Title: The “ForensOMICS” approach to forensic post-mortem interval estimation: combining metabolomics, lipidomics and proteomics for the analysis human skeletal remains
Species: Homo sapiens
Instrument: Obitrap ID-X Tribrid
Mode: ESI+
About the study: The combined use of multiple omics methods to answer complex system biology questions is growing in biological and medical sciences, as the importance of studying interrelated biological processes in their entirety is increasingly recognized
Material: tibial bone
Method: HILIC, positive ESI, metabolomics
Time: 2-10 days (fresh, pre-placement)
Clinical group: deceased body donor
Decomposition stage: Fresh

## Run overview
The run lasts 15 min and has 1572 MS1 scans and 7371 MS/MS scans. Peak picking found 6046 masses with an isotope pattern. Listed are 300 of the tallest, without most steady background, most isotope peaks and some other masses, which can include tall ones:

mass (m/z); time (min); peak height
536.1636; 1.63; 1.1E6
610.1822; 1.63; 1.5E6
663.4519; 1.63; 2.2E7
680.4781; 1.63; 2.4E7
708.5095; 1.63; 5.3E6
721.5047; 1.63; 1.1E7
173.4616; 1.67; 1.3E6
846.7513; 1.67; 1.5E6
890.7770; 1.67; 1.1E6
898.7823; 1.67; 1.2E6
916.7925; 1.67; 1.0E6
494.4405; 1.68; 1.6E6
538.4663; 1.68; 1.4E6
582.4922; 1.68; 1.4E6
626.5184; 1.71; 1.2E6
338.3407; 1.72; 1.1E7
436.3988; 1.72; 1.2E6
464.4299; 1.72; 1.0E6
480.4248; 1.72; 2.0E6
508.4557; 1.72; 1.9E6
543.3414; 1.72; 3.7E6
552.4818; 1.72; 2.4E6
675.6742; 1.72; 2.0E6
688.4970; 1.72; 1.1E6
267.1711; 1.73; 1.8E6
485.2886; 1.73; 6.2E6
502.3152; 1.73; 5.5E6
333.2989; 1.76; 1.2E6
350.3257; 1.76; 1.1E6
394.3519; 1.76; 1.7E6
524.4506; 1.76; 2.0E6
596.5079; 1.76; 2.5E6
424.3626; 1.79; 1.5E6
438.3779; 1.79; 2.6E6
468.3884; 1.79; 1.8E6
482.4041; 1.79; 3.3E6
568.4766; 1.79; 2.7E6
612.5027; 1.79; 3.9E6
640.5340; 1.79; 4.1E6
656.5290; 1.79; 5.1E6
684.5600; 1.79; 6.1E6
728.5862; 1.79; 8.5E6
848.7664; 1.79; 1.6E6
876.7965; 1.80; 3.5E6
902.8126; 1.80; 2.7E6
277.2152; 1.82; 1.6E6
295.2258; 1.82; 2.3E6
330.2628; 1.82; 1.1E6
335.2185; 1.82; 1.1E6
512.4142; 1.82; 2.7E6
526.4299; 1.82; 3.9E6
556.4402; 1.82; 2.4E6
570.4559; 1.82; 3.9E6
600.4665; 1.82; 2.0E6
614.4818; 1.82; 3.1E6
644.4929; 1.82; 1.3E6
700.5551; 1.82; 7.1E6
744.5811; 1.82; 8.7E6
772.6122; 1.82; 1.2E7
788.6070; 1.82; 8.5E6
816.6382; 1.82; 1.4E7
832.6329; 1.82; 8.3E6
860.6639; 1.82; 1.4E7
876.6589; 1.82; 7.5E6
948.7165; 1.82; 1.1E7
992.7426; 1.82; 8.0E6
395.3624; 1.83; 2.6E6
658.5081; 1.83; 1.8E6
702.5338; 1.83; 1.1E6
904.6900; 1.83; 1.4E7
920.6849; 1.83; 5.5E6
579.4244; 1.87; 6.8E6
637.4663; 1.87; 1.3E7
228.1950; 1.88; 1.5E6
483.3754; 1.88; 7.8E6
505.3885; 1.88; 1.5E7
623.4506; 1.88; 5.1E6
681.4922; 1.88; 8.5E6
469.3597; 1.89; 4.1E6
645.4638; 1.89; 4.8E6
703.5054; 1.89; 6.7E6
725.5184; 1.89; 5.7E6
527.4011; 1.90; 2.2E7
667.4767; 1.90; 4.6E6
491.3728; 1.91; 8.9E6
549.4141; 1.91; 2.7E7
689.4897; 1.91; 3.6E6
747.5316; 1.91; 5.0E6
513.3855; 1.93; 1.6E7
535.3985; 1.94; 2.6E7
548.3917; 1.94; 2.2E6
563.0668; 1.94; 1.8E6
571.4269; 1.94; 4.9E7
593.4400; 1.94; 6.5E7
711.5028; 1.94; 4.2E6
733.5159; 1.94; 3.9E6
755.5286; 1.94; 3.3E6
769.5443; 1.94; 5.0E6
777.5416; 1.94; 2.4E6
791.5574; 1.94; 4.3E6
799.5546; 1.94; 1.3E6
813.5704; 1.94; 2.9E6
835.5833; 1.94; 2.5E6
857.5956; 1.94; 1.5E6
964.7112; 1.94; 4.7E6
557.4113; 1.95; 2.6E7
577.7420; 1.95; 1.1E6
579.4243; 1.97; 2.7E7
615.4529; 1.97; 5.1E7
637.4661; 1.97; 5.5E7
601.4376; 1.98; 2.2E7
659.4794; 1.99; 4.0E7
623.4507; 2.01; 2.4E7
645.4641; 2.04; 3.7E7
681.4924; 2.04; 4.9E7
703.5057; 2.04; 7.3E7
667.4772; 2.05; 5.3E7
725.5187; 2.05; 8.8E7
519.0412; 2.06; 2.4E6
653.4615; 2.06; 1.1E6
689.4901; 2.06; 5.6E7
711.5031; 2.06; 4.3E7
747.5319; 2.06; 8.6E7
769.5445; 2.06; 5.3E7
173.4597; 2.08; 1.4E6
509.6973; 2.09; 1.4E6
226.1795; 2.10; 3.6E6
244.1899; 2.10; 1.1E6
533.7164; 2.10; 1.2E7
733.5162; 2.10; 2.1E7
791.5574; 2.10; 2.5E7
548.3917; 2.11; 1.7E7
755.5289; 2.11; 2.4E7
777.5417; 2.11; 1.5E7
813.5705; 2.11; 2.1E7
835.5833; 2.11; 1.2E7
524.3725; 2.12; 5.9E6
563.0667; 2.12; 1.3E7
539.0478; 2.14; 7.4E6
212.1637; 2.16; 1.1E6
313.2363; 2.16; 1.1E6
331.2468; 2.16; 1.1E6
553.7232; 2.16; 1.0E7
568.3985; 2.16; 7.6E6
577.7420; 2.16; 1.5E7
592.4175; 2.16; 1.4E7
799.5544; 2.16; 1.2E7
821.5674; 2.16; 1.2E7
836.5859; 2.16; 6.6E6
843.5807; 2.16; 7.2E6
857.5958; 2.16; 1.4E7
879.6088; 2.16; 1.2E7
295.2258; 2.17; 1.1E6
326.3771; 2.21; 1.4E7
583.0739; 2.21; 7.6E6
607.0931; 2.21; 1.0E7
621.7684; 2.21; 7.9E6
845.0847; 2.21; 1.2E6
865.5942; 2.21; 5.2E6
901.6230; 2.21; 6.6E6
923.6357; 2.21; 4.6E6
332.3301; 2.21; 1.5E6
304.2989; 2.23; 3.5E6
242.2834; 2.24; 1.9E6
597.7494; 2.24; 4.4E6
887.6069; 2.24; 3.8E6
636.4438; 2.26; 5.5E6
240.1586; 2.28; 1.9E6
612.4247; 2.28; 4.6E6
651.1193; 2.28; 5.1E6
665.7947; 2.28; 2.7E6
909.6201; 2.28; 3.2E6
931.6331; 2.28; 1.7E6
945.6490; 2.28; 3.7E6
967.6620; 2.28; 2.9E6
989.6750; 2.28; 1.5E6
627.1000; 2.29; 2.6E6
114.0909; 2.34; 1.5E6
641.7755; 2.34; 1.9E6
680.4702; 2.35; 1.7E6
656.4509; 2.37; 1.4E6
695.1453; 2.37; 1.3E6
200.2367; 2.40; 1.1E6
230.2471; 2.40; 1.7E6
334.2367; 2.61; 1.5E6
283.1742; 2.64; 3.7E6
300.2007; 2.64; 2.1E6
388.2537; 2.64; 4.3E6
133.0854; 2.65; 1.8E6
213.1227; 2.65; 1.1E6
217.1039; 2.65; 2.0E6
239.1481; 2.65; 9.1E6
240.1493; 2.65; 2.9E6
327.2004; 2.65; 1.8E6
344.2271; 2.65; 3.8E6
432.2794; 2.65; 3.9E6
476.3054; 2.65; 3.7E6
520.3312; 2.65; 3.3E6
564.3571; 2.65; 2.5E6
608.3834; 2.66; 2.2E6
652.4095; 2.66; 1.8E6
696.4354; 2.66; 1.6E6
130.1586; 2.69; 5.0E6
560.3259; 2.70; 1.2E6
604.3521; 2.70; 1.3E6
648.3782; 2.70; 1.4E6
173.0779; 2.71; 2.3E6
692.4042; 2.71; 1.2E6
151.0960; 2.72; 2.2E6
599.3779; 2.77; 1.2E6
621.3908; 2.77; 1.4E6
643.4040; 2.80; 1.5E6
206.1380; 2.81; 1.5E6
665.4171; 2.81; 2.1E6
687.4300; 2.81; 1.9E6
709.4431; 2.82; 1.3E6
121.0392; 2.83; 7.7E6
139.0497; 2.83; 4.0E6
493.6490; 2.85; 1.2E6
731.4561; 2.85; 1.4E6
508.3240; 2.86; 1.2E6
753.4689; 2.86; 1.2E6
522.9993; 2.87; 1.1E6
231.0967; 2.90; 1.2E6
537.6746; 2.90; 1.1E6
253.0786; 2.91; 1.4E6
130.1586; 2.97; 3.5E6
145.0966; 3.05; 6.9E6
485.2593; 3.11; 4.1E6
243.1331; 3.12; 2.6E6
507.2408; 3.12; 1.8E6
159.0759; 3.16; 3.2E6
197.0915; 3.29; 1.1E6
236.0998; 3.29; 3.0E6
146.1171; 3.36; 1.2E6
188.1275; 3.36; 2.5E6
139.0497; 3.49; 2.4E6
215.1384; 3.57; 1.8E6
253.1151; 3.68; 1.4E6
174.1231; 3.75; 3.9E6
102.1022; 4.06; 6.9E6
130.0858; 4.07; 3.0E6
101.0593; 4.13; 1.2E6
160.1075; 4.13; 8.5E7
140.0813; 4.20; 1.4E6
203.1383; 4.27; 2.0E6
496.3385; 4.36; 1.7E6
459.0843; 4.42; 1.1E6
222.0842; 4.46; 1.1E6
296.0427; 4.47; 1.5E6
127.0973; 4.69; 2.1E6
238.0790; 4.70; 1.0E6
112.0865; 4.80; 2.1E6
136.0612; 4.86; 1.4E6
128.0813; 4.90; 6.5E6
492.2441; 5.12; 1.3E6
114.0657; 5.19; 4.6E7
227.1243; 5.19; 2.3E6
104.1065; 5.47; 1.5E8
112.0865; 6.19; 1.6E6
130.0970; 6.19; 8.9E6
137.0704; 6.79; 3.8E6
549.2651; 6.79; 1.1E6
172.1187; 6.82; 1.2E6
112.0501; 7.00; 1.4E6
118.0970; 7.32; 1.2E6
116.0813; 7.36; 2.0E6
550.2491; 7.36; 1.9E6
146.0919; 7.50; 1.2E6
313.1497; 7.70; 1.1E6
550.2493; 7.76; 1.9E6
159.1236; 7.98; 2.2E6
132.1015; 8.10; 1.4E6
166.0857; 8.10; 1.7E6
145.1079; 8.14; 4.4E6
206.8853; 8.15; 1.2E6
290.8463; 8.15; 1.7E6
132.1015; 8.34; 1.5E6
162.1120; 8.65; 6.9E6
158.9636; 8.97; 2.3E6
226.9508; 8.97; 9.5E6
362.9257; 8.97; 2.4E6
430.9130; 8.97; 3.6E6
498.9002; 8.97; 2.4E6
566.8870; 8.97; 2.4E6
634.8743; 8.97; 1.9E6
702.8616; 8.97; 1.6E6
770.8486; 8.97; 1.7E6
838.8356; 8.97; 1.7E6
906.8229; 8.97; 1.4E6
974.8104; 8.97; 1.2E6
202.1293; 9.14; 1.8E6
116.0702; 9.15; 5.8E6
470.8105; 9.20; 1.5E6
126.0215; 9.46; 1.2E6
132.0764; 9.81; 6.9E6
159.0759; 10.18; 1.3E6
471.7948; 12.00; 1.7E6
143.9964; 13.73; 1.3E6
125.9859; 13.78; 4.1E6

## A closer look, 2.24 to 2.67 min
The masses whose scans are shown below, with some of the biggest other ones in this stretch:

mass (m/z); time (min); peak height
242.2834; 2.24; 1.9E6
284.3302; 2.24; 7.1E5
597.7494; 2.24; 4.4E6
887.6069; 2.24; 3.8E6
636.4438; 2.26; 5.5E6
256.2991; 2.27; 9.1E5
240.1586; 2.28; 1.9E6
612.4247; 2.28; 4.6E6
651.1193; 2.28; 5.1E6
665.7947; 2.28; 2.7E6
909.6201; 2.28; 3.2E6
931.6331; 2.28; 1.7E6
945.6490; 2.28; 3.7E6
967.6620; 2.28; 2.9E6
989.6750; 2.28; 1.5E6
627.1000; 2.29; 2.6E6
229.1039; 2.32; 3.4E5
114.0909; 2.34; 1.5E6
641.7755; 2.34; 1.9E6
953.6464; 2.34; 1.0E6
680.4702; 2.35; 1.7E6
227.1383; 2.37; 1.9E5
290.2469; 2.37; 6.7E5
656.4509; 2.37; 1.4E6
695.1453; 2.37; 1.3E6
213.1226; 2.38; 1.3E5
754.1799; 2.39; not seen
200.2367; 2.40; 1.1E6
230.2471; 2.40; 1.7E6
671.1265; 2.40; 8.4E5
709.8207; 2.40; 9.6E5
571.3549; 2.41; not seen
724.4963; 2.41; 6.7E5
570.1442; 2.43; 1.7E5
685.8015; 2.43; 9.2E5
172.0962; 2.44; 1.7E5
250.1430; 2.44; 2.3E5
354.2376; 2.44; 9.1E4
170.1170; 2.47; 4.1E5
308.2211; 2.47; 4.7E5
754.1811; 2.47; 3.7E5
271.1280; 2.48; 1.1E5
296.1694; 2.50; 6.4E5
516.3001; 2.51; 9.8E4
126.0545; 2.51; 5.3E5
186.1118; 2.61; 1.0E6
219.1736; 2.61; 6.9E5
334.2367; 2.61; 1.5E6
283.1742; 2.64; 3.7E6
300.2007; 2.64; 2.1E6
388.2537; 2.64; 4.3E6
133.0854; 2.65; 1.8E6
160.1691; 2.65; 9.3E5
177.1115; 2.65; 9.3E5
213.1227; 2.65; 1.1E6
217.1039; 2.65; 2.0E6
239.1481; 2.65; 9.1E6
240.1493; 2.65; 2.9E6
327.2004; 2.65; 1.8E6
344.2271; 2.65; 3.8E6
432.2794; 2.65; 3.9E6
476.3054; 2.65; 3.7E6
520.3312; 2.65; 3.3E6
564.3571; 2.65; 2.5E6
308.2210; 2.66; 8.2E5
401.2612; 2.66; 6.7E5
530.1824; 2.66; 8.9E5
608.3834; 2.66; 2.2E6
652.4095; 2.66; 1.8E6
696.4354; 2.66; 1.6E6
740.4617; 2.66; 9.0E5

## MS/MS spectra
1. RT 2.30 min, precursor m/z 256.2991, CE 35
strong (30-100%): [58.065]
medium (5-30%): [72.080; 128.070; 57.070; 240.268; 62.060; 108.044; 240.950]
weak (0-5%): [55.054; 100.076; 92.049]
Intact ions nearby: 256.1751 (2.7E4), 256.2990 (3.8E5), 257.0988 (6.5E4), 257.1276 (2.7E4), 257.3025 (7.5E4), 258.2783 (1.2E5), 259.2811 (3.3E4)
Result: Likely formula C17H38N ([M]+, ion C17H38N+). Likely class: Organonitrogen compounds.
Annotated peaks: 240.268 C16H34N+ (CH4 lost); 72.080 C4H10N+ (C13H28 lost); 58.065 C3H8N+ (C14H30 lost); 57.070 C4H9+ (C13H29N lost); 55.054 C4H7+
Structure candidates, most likely first: 0.25 Trimethyltetradecylammonium, CCCCCCCCCCCCCC[N+](C)(C)C as [M]+; 0.03 N,N-dimethylpentadecan-1-amine, CCCCCCCCCCCCCCCN(C)C as [M+H]+; 0.72 none of these

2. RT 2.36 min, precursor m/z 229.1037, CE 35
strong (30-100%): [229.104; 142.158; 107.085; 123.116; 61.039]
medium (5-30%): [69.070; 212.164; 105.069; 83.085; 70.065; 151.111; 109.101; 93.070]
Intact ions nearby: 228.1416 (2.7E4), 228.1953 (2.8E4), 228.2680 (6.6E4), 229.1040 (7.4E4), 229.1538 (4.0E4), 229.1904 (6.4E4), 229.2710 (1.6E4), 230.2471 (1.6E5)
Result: Unknown. The spectrum may be mixed.

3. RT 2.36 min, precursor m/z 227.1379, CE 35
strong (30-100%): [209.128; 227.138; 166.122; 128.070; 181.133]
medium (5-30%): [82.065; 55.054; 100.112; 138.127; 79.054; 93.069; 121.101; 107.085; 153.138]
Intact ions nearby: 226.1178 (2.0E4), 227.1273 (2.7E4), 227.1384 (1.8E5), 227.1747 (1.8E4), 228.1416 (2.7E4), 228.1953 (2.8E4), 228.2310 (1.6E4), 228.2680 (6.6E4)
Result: Likely formula C11H18N2O3 ([M+H]+, ion C11H19N2O3+).
Annotated peaks: 227.138 C11H19N2O3+ precursor; 209.128 C11H17N2O2+ (H2O lost); 181.133 C10H17N2O+ (CH2O2 lost); 166.122 C10H16NO+ (CH3NO2 lost); 153.138 C9H17N2+ (C2H2O3 lost); 138.127 C9H16N+ (C2H3NO3 lost); 128.070 C6H10NO2+ (C5H9NO lost); 121.101 C9H13+ (C2H6N2O3 lost); 107.085 C8H11+ (C3H8N2O3 lost); 100.112 C6H14N+ (C5H5NO3 lost); 93.069 C7H9+ (C4H10N2O3 lost); 82.065 C5H8N+ (C6H11NO3 lost); 79.054 C6H7+ (C5H12N2O3 lost); 55.054 C4H7+ (C7H12N2O3 lost)

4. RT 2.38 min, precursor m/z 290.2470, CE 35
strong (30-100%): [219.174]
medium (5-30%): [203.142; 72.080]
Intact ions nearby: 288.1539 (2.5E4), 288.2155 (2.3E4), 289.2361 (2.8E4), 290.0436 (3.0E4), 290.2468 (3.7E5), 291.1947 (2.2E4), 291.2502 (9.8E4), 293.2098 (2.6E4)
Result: Ion formula C19H32NO+; adduct and structure open. Likely class: Benzene and substituted derivatives.
Annotated peaks: 219.174 C15H23O+ (C4H9N lost); 203.142 C14H19O+ (C5H13N lost); 72.080 C4H10N+

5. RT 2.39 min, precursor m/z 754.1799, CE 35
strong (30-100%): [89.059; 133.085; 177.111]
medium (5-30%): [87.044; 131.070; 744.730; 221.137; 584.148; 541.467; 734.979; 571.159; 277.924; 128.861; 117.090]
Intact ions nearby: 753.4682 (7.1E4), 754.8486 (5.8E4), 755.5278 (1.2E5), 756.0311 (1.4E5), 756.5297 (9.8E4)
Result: Unknown.

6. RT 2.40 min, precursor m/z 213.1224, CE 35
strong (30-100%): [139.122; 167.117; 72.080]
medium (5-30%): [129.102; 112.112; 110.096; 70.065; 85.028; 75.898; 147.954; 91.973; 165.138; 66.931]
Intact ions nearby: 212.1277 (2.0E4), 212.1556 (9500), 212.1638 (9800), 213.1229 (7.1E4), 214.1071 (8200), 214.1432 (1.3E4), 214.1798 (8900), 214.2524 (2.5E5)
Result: Ion formula C10H17N2O3+; adduct and structure open. Likely class: Carboxylic acids and derivatives.
Annotated peaks: 167.117 C9H15N2O+ (CH2O2 lost); 139.122 C8H15N2+ (C2H2O3 lost); 129.102 C6H13N2O+ (C4H4O2 lost); 112.112 C7H14N+ (C3H3NO3 lost); 110.096 C7H12N+ (C3H5NO3 lost); 85.028 C4H5O2+ (C6H12N2O lost); 72.080 C4H10N+ (C6H7NO3 lost); 70.065 C4H8N+ (C6H9NO3 lost)

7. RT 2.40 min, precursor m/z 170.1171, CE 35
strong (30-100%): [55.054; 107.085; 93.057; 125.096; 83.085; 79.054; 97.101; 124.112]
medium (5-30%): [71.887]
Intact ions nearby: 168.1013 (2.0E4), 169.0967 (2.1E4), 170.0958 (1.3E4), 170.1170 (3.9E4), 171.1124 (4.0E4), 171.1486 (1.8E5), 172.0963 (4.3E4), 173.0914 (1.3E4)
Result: Ion formula C9H16NO2+; adduct and structure open.
Annotated peaks: 125.096 C8H13O+ (CH3NO lost); 124.112 C8H14N+ (CH2O2 lost); 107.085 C8H11+ (CH5NO2 lost); 97.101 C7H13+ (C2H3NO2 lost); 93.057 C6H7N+•; 83.085 C6H11+ (C3H5NO2 lost); 79.054 C6H7+ (C3H9NO2 lost); 55.054 C4H7+ (C5H9NO2 lost)

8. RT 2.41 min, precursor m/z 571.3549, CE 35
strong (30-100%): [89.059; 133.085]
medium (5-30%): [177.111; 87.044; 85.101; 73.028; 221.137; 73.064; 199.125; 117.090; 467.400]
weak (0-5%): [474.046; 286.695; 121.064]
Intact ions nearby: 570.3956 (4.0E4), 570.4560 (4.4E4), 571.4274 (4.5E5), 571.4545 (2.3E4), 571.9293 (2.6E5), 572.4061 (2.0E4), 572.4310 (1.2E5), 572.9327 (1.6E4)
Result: Unknown.

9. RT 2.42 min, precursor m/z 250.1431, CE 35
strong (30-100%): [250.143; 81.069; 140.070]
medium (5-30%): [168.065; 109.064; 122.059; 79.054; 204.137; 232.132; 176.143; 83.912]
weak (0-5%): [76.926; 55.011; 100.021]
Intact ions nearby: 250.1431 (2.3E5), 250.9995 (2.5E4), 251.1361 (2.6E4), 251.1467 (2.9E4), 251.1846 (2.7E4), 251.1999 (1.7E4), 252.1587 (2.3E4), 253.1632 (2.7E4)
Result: Ion formula C14H20NO3+; adduct and structure open.
Annotated peaks: 250.143 C14H20NO3+ precursor; 232.132 C14H18NO2+ (H2O lost); 204.137 C13H18NO+ (CH2O2 lost); 176.143 C12H18N+ (C2H2O3 lost); 168.065 C8H10NO3+ (C6H10 lost); 140.070 C7H10NO2+ (C7H10O lost); 122.059 C7H8NO+ (C7H12O2 lost); 109.064 C7H9O+ (C7H11NO2 lost); 81.069 C6H9+ (C8H11NO3 lost); 79.054 C6H7+ (C8H13NO3 lost)

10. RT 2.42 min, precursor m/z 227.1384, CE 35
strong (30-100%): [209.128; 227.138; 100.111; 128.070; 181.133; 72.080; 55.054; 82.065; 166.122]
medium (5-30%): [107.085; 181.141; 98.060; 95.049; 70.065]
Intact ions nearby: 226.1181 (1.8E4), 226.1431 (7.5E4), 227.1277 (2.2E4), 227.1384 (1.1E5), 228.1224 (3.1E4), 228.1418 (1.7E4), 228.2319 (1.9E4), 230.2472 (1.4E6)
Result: Likely formula C11H18N2O3 ([M+H]+, ion C11H19N2O3+).
Annotated peaks: 227.138 C11H19N2O3+ precursor; 209.128 C11H17N2O2+ (H2O lost); 181.133 C10H17N2O+ (CH2O2 lost); 166.122 C10H16NO+ (CH3NO2 lost); 128.070 C6H10NO2+ (C5H9NO lost); 107.085 C8H11+ (C3H8N2O3 lost); 100.111 C6H14N+ (C5H5NO3 lost); 98.060 C5H8NO+ (C6H11NO2 lost); 95.049 C6H7O+ (C5H12N2O2 lost); 82.065 C5H8N+ (C6H11NO3 lost); 72.080 C4H10N+ (C7H9NO3 lost); 70.065 C4H8N+ (C7H11NO3 lost); 55.054 C4H7+ (C7H12N2O3 lost)

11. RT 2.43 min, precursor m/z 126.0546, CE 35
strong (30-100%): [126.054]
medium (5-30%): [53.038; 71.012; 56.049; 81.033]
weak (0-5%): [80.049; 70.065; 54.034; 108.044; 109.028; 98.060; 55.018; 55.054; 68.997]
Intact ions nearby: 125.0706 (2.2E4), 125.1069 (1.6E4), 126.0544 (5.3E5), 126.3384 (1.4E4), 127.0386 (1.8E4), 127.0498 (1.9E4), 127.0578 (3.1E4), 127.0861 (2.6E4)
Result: Likely formula C6H7NO2 ([M+H]+, ion C6H8NO2+).
Annotated peaks: 126.054 C6H8NO2+ precursor; 109.028 C6H5O2+ (NH3 lost); 108.044 C6H6NO+ (H2O lost); 98.060 C5H8NO+ (CO lost); 81.033 C5H5O+ (CH3NO lost); 80.049 C5H6N+ (CH2O2 lost); 71.012 C3H3O2+ (C3H5N lost); 70.065 C4H8N+ (C2O2 lost); 68.997 C3HO2+ (C3H7N lost); 56.049 C3H6N+ (C3H2O2 lost); 55.054 C4H7+ (C2HNO2 lost); 55.018 C3H3O+ (C3H5NO lost); 54.034 C3H4N+ (C3H4O2 lost); 53.038 C4H5+ (C2H3NO2 lost)
Structure candidates for C6H7NO2 [M+H]+, most likely first: 0.06 2-methyl-4H-1,4-oxazepin-5-one, CC1=CNC(=O)C=CO1; 0.04 Cc1occc(=O)c1N (in silico); 0.03 Cc1c(N)occc1=O (in silico); 0.87 none of these

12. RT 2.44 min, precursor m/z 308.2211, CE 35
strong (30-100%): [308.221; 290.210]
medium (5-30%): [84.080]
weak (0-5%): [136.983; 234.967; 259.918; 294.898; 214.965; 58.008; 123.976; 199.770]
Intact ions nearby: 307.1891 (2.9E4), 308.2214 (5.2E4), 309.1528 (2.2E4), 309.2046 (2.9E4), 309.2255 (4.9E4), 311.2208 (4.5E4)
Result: Neutral losses: H2O to 290.210.

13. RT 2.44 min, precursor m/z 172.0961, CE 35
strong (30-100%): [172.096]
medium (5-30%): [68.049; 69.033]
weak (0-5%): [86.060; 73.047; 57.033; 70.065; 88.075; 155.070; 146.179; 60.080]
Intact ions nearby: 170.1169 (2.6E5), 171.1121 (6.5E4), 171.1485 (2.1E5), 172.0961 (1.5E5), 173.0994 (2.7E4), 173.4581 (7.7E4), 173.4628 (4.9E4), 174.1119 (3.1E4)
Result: Ion formula C8H14NO3+; adduct and structure open.
Annotated peaks: 172.096 C8H14NO3+ precursor; 155.070 C8H11O3+ (NH3 lost); 88.075 C4H10NO+ (C4H4O2 lost); 86.060 C4H8NO+ (C4H6O2 lost); 70.065 C4H8N+ (C4H6O3 lost); 69.033 C4H5O+ (C4H9NO2 lost); 68.049 C4H6N+ (C4H8O3 lost); 60.080 C3H10N+ (C5H4O3 lost); 57.033 C3H5O+ (C5H9NO2 lost)

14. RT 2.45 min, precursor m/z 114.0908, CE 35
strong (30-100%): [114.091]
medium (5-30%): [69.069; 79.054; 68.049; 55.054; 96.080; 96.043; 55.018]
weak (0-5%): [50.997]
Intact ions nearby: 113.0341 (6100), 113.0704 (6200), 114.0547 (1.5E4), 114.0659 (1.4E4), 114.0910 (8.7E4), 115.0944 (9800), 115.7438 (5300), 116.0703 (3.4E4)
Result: Ion formula C6H12NO+; adduct and structure open.
Annotated peaks: 114.091 C6H12NO+ precursor; 96.080 C6H10N+ (H2O lost); 79.054 C6H7+ (H2O + NH3 lost); 69.069 C5H9+ (CH3NO lost); 68.049 C4H6N+ (C2H6O lost); 55.054 C4H7+ (C2H5NO lost); 55.018 C3H3O+ (C3H9N lost)

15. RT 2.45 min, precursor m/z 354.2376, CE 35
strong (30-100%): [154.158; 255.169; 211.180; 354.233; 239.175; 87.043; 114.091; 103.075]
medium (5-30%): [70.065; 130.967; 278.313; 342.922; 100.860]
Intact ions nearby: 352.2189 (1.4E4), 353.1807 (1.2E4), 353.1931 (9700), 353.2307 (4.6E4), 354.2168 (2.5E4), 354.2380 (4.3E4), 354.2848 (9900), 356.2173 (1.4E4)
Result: Ion formula C18H32N3O4+; adduct and structure open.
Annotated peaks: 354.233 C18H32N3O4+ precursor; 255.169 C13H23N2O3+ (C5H9NO lost); 239.175 C13H23N2O2+ (C5H9NO2 lost); 211.180 C12H23N2O+ (C6H9NO3 lost); 154.158 C10H20N+; 114.091 C6H12NO+; 103.075 C5H11O2+; 87.043 C4H7O2+; 70.065 C4H8N+

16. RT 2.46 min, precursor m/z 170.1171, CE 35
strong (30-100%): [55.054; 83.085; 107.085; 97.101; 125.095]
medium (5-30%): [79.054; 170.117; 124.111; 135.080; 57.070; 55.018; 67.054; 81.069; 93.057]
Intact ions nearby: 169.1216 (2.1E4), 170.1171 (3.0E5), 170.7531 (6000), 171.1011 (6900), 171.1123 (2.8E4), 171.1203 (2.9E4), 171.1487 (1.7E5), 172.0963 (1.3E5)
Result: Ion formula C9H16NO2+; adduct and structure open.
Annotated peaks: 170.117 C9H16NO2+ precursor; 135.080 C9H11O+ (H2O + NH3 lost); 125.095 C8H13O+ (CH3NO lost); 124.111 C8H14N+ (CH2O2 lost); 107.085 C8H11+ (CH5NO2 lost); 97.101 C7H13+ (C2H3NO2 lost); 93.057 C6H7N+•; 83.085 C6H11+ (C3H5NO2 lost); 81.069 C6H9+ (C3H7NO2 lost); 79.054 C6H7+ (C3H9NO2 lost); 67.054 C5H7+ (C4H9NO2 lost); 57.070 C4H9+ (C5H7NO2 lost); 55.054 C4H7+ (C5H9NO2 lost); 55.018 C3H3O+ (C6H13NO lost)

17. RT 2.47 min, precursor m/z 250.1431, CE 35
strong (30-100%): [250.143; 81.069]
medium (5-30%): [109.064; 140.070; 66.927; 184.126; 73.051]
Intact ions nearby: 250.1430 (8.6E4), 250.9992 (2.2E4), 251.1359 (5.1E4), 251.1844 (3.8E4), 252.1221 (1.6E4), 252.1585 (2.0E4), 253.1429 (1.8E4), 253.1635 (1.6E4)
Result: Best ion formula, uncertain: C14H20NO3+.
Annotated peaks: 250.143 C14H20NO3+ precursor; 140.070 C7H10NO2+ (C7H10O lost); 109.064 C7H9O+ (C7H11NO2 lost); 81.069 C6H9+ (C8H11NO3 lost)

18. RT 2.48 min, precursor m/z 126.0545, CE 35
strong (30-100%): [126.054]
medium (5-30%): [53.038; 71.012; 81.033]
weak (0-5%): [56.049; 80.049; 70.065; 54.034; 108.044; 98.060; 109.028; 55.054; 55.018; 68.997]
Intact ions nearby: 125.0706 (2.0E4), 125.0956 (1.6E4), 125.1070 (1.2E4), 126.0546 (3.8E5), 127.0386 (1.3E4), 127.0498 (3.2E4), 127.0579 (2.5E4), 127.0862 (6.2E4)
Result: Likely formula C6H7NO2 ([M+H]+, ion C6H8NO2+).
Annotated peaks: 126.054 C6H8NO2+ precursor; 109.028 C6H5O2+ (NH3 lost); 108.044 C6H6NO+ (H2O lost); 98.060 C5H8NO+ (CO lost); 81.033 C5H5O+ (CH3NO lost); 80.049 C5H6N+ (CH2O2 lost); 71.012 C3H3O2+ (C3H5N lost); 70.065 C4H8N+ (C2O2 lost); 68.997 C3HO2+ (C3H7N lost); 56.049 C3H6N+ (C3H2O2 lost); 55.054 C4H7+ (C2HNO2 lost); 55.018 C3H3O+ (C3H5NO lost); 54.034 C3H4N+ (C3H4O2 lost); 53.038 C4H5+ (C2H3NO2 lost)
Structure candidates for C6H7NO2 [M+H]+, most likely first: 0.06 2-methyl-4H-1,4-oxazepin-5-one, CC1=CNC(=O)C=CO1; 0.04 Cc1occc(=O)c1N (in silico); 0.03 Cc1c(N)occc1=O (in silico); 0.87 none of these

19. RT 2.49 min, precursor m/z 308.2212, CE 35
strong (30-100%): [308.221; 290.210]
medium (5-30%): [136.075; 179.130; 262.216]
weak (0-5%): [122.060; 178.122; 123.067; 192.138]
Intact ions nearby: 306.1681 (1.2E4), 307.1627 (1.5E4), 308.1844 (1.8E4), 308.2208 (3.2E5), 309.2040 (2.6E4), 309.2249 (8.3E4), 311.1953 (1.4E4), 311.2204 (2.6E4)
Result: Likely formula C18H29NO3 ([M+H]+, ion C18H30NO3+).
Annotated peaks: 308.221 C18H30NO3+ precursor; 290.210 C18H28NO2+ (H2O lost); 262.216 C17H28NO+ (CH2O2 lost); 192.138 C12H18NO+ (C6H12O2 lost); 179.130 C11H17NO+•; 178.122 C11H16NO+ (C7H14O2 lost); 136.075 C8H10NO+ (C10H20O2 lost); 122.060 C7H8NO+ (C11H22O2 lost)

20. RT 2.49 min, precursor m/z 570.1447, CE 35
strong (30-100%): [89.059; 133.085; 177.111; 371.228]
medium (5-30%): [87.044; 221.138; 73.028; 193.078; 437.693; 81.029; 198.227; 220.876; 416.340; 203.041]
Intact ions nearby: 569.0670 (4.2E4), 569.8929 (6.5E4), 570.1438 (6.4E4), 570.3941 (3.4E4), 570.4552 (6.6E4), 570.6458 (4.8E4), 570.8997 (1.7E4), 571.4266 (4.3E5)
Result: No confident match or formula. The spectrum may be mixed.

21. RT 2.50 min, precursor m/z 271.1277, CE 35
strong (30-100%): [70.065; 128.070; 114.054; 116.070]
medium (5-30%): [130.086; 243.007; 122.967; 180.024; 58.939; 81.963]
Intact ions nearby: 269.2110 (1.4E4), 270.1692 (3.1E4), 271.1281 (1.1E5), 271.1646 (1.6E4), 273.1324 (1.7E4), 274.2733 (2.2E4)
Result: Likely formula C12H18N2O5 ([M+H]+, ion C12H19N2O5+). Likely class: Carboxylic acids and derivatives.
Annotated peaks: 130.086 C6H12NO2+ (C6H7NO3 lost); 128.070 C6H10NO2+ (C6H9NO3 lost); 116.070 C5H10NO2+ (C7H9NO3 lost); 114.054 C5H8NO2+ (C7H11NO3 lost); 70.065 C4H8N+
Structure candidates for C12H18N2O5 [M+H]+, most likely first: 0.13 COC(=O)C1CCCN1C(=O)N1CCCC1C(=O)O; 0.87 none of these

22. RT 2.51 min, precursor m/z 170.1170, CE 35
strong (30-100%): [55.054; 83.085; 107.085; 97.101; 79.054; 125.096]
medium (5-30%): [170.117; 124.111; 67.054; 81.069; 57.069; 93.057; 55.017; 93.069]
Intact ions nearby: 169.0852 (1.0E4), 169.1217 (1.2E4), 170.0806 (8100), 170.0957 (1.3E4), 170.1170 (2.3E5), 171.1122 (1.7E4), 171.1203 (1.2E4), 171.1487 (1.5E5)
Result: Ion formula C9H16NO2+; adduct and structure open.
Annotated peaks: 170.117 C9H16NO2+ precursor; 125.096 C8H13O+ (CH3NO lost); 124.111 C8H14N+ (CH2O2 lost); 107.085 C8H11+ (CH5NO2 lost); 97.101 C7H13+ (C2H3NO2 lost); 93.069 C7H9+ (C2H7NO2 lost); 93.057 C6H7N+•; 83.085 C6H11+ (C3H5NO2 lost); 81.069 C6H9+ (C3H7NO2 lost); 79.054 C6H7+ (C3H9NO2 lost); 67.054 C5H7+ (C4H9NO2 lost); 57.069 C4H9+ (C5H7NO2 lost); 55.054 C4H7+ (C5H9NO2 lost); 55.017 C3H3O+ (C6H13NO lost)

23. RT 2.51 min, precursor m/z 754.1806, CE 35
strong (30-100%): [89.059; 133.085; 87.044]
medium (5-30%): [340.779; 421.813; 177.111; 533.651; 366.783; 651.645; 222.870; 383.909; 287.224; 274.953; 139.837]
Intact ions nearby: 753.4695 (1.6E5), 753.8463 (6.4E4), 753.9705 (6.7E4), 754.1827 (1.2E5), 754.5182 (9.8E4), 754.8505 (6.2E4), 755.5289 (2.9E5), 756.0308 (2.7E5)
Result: Unassigned. The spectrum may be mixed.

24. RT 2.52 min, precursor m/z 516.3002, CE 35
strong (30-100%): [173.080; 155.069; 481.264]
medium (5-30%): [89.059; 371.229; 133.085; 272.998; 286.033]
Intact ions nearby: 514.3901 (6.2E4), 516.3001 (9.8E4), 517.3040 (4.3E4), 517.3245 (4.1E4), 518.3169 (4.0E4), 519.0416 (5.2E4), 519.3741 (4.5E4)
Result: Ion formula C22H46NO12+; adduct and structure open.
Annotated peaks: 371.229 C19H33NO6+•; 173.080 C8H13O4+; 155.069 C8H11O3+; 133.085 C6H13O3+; 89.059 C4H9O2+

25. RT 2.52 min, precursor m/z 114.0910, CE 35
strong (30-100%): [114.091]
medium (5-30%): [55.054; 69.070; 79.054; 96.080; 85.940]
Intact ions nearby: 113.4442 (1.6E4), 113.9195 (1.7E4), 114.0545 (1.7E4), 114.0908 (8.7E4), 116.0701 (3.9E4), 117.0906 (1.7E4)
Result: Ion formula C6H12NO+; adduct and structure open.
Annotated peaks: 114.091 C6H12NO+ precursor; 96.080 C6H10N+ (H2O lost); 79.054 C6H7+ (H2O + NH3 lost); 69.070 C5H9+ (CH3NO lost); 55.054 C4H7+ (C2H5NO lost)

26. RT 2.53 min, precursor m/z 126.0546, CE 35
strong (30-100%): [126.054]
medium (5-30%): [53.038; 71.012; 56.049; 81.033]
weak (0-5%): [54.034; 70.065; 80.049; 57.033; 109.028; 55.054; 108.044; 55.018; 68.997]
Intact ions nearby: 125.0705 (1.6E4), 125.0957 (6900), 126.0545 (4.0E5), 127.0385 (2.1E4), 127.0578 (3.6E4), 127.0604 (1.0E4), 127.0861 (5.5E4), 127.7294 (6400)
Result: Likely formula C6H7NO2 ([M+H]+, ion C6H8NO2+).
Annotated peaks: 126.054 C6H8NO2+ precursor; 109.028 C6H5O2+ (NH3 lost); 108.044 C6H6NO+ (H2O lost); 81.033 C5H5O+ (CH3NO lost); 80.049 C5H6N+ (CH2O2 lost); 71.012 C3H3O2+ (C3H5N lost); 70.065 C4H8N+ (C2O2 lost); 68.997 C3HO2+ (C3H7N lost); 57.033 C3H5O+ (C3H3NO lost); 56.049 C3H6N+ (C3H2O2 lost); 55.054 C4H7+ (C2HNO2 lost); 55.018 C3H3O+ (C3H5NO lost); 54.034 C3H4N+ (C3H4O2 lost); 53.038 C4H5+ (C2H3NO2 lost)
Structure candidates for C6H7NO2 [M+H]+, most likely first: 0.06 2-methyl-4H-1,4-oxazepin-5-one, CC1=CNC(=O)C=CO1; 0.04 Cc1occc(=O)c1N (in silico); 0.03 Cc1c(N)occc1=O (in silico); 0.87 none of these

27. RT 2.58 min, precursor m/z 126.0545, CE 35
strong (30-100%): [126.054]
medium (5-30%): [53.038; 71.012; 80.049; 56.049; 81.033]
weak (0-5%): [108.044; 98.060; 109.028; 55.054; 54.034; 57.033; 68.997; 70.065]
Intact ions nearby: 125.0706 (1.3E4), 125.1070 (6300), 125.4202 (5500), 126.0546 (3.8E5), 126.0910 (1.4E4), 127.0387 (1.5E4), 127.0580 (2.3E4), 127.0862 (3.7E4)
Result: Ion formula C6H8NO2+; adduct and structure open.
Annotated peaks: 126.054 C6H8NO2+ precursor; 109.028 C6H5O2+ (NH3 lost); 108.044 C6H6NO+ (H2O lost); 98.060 C5H8NO+ (CO lost); 81.033 C5H5O+ (CH3NO lost); 80.049 C5H6N+ (CH2O2 lost); 71.012 C3H3O2+ (C3H5N lost); 70.065 C4H8N+ (C2O2 lost); 68.997 C3HO2+ (C3H7N lost); 57.033 C3H5O+ (C3H3NO lost); 56.049 C3H6N+ (C3H2O2 lost); 55.054 C4H7+ (C2HNO2 lost); 54.034 C3H4N+ (C3H4O2 lost); 53.038 C4H5+ (C2H3NO2 lost)

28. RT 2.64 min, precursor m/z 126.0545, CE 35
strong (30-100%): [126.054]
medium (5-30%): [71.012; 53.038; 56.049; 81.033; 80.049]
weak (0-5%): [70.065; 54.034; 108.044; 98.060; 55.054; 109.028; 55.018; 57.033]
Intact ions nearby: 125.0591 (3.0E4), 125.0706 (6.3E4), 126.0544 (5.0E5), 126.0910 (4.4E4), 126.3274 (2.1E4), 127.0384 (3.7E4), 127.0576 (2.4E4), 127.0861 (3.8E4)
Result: Ion formula C6H8NO2+; adduct and structure open.
Annotated peaks: 126.054 C6H8NO2+ precursor; 109.028 C6H5O2+ (NH3 lost); 108.044 C6H6NO+ (H2O lost); 98.060 C5H8NO+ (CO lost); 81.033 C5H5O+ (CH3NO lost); 80.049 C5H6N+ (CH2O2 lost); 71.012 C3H3O2+ (C3H5N lost); 70.065 C4H8N+ (C2O2 lost); 57.033 C3H5O+ (C3H3NO lost); 56.049 C3H6N+ (C3H2O2 lost); 55.054 C4H7+ (C2HNO2 lost); 55.018 C3H3O+ (C3H5NO lost); 54.034 C3H4N+ (C3H4O2 lost); 53.038 C4H5+ (C2H3NO2 lost)

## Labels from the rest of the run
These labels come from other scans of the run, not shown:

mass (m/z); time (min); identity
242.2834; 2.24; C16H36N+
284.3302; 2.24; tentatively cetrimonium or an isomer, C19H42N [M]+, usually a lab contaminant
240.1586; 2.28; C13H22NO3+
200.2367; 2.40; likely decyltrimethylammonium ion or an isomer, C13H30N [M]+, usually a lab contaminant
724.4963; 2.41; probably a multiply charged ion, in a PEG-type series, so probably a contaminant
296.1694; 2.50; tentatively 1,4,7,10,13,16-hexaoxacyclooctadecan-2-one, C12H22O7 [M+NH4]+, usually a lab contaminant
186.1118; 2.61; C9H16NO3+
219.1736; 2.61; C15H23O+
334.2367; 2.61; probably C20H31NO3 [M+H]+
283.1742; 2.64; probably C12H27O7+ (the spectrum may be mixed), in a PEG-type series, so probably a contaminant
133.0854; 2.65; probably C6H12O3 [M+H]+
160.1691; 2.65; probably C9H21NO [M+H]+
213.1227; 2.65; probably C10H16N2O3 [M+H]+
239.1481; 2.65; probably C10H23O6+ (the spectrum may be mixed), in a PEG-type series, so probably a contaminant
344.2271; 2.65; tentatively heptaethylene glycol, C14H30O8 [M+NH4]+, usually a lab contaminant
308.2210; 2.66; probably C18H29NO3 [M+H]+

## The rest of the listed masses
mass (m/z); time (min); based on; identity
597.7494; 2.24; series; likely an ethoxylated polymer, in a series with steps of C2H4O
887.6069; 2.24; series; likely an ethoxylated polymer, in a series with steps of C2H4O
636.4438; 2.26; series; likely an ethoxylated polymer, in a series with steps of C2H4O
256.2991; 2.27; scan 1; probably C17H38N [M]+
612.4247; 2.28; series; likely an ethoxylated polymer, in a series with steps of C2H4O
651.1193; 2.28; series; likely an ethoxylated polymer, in a series with steps of C2H4O
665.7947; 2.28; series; likely an ethoxylated polymer, in a series with steps of C2H4O
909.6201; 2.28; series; likely an ethoxylated polymer, in a series with steps of C2H4O
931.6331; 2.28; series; likely an ethoxylated polymer, in a series with steps of C2H4O
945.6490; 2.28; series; likely an ethoxylated polymer, in a series with steps of C2H4O
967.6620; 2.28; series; likely an ethoxylated polymer, in a series with steps of C2H4O
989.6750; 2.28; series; likely an ethoxylated polymer, in a series with steps of C2H4O
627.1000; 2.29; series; likely an ethoxylated polymer, in a series with steps of C2H4O
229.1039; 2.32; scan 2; no label
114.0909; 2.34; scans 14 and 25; C6H12NO+
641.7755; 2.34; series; likely an ethoxylated polymer, in a series with steps of C2H4O
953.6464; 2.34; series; likely an ethoxylated polymer, in a series with steps of C2H4O
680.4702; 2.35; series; likely an ethoxylated polymer, in a series with steps of C2H4O
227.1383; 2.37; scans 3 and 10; probably C11H18N2O3 [M+H]+
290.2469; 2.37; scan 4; C19H32NO+
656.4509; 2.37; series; likely an ethoxylated polymer, in a series with steps of C2H4O
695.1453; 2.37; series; likely an ethoxylated polymer, in a series with steps of C2H4O
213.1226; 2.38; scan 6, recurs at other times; C10H17N2O3+ (perhaps background, or a peak's tail)
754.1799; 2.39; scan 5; no label
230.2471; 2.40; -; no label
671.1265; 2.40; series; likely an ethoxylated polymer, in a series with steps of C2H4O
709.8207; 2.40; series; likely an ethoxylated polymer, in a series with steps of C2H4O
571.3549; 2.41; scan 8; no label
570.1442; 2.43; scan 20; no label
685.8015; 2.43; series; likely an ethoxylated polymer, in a series with steps of C2H4O
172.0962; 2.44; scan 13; C8H14NO3+
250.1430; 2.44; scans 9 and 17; C14H20NO3+
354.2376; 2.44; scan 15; C18H32N3O4+
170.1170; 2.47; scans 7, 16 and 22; C9H16NO2+
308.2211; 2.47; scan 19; probably C18H29NO3 [M+H]+
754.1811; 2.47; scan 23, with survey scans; probably an isotope peak of 753.8467
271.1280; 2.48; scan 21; probably C12H18N2O5 [M+H]+
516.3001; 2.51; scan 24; C22H46NO12+
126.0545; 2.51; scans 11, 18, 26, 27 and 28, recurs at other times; probably C6H7NO2 [M+H]+ (perhaps background, or a peak's tail)
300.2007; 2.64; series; likely an ethoxylated polymer, in a series with steps of C2H4O
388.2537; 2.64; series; likely an ethoxylated polymer, in a series with steps of C2H4O
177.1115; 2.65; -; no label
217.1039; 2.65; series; likely an ethoxylated polymer, in a series with steps of C2H4O
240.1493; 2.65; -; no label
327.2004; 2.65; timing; probably [M+H]+ of the molecule that gives 344.2271 (tentatively heptaethylene glycol), usually a lab contaminant
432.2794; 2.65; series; likely an ethoxylated polymer, in a series with steps of C2H4O
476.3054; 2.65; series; likely an ethoxylated polymer, in a series with steps of C2H4O
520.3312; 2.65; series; likely an ethoxylated polymer, in a series with steps of C2H4O
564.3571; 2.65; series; likely an ethoxylated polymer, in a series with steps of C2H4O
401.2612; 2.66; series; likely an ethoxylated polymer, in a series with steps of C2H4O
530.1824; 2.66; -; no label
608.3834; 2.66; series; likely an ethoxylated polymer, in a series with steps of C2H4O
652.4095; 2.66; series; likely an ethoxylated polymer, in a series with steps of C2H4O
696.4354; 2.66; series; likely an ethoxylated polymer, in a series with steps of C2H4O
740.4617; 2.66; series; likely an ethoxylated polymer, in a series with steps of C2H4O

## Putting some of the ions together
- At 2.65 min, 2 masses probably come from one molecule, tentatively heptaethylene glycol (C14H30O8), usually a lab contaminant: 344.2271 [M+NH4]+ and 327.2004 [M+H]+.